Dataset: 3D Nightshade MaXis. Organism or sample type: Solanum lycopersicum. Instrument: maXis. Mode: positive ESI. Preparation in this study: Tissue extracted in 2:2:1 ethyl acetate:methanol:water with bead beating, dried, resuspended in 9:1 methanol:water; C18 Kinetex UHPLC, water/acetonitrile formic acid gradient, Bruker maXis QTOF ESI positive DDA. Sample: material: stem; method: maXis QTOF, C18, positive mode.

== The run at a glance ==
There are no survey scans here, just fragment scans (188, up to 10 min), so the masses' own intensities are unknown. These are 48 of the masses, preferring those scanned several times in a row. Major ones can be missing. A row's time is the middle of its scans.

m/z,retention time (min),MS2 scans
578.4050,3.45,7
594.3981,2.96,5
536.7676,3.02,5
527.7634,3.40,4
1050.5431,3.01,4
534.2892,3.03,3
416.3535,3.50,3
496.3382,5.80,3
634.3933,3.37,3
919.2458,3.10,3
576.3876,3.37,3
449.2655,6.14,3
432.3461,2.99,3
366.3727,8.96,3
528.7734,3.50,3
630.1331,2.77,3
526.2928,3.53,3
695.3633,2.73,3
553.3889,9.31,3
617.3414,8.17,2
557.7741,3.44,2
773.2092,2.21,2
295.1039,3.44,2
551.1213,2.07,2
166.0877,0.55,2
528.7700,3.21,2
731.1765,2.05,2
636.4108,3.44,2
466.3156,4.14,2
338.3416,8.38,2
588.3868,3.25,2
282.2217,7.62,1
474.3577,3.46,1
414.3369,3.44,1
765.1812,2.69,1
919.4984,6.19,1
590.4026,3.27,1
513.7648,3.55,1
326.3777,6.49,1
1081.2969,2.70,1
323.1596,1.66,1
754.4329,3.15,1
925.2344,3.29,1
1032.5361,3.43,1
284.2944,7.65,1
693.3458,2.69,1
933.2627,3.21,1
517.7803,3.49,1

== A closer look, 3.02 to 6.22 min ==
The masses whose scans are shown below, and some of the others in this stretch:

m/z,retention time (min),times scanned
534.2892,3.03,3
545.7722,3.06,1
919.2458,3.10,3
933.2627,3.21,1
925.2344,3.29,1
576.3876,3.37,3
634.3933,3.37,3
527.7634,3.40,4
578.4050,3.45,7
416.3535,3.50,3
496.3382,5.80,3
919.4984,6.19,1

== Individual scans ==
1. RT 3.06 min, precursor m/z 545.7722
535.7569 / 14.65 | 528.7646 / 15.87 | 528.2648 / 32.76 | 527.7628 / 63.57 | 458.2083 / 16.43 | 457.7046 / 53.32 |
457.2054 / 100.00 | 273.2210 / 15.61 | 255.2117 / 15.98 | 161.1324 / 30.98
Precursor loses H2O to 527.7628. By mass alone: 161.1324 C12H17+. No formula scored well. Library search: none.

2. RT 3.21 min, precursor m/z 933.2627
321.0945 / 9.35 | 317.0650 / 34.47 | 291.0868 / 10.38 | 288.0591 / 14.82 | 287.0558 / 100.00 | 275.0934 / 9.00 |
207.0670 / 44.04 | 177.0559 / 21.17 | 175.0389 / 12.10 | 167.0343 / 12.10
[M]+ of C43H49O23; a weak lead is Petunidin-3-coumaroyl rutinoside-5-glucoside, COc1cc(-c2[o+]c3cc(O)cc(OC4OC(CO)C(O)C(O)C4O)c3cc2OC2OC(COC3OC(C)C(OC(=O)C=Cc4ccc(O)cc4)C(O)C3O)C(O)C(O)C2O)cc(O)c1O or something close to it.
Peak assignments: 167.0343: C8H7O4+; 175.0389: C10H7O3+; 177.0559: C10H9O3+; 275.0934: C15H15O5+; 287.0558: C15H11O6+; 291.0868: C15H15O6+; 317.0650: C16H13O7+; 321.0945: C16H17O7+

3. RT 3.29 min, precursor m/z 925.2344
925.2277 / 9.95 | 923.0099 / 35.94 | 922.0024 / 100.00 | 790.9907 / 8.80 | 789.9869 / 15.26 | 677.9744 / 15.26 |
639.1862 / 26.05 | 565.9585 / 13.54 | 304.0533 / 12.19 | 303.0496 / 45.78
Composition C42H46NaO22+; not identified further. Another ion of the same compound would help confirm this. Some main peaks are unassigned, so the spectrum may be mixed.

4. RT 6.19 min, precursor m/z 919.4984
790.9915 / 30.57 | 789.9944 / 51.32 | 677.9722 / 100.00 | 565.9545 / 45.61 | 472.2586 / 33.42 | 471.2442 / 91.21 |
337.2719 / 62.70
Tentative composition C44H82NaO14P2+. This scan alone may not settle the call. Some main peaks are unassigned, so the spectrum may be mixed.

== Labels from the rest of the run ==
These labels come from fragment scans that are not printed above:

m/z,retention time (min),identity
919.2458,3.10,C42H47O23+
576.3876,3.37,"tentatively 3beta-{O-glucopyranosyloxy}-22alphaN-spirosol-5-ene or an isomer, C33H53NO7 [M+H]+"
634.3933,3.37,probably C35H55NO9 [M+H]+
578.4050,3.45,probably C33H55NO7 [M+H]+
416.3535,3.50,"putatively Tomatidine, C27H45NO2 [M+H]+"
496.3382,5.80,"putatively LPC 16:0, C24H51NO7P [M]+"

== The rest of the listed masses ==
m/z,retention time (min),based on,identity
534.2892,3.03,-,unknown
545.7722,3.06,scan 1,unknown
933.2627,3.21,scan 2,"tentatively Petunidin-3-coumaroyl rutinoside-5-glucoside or an isomer, C43H49O23 [M]+"
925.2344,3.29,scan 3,probably C42H46NaO22+ (the spectrum may be mixed)
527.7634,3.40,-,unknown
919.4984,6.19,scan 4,tentatively C44H82NaO14P2+ (the spectrum may be mixed)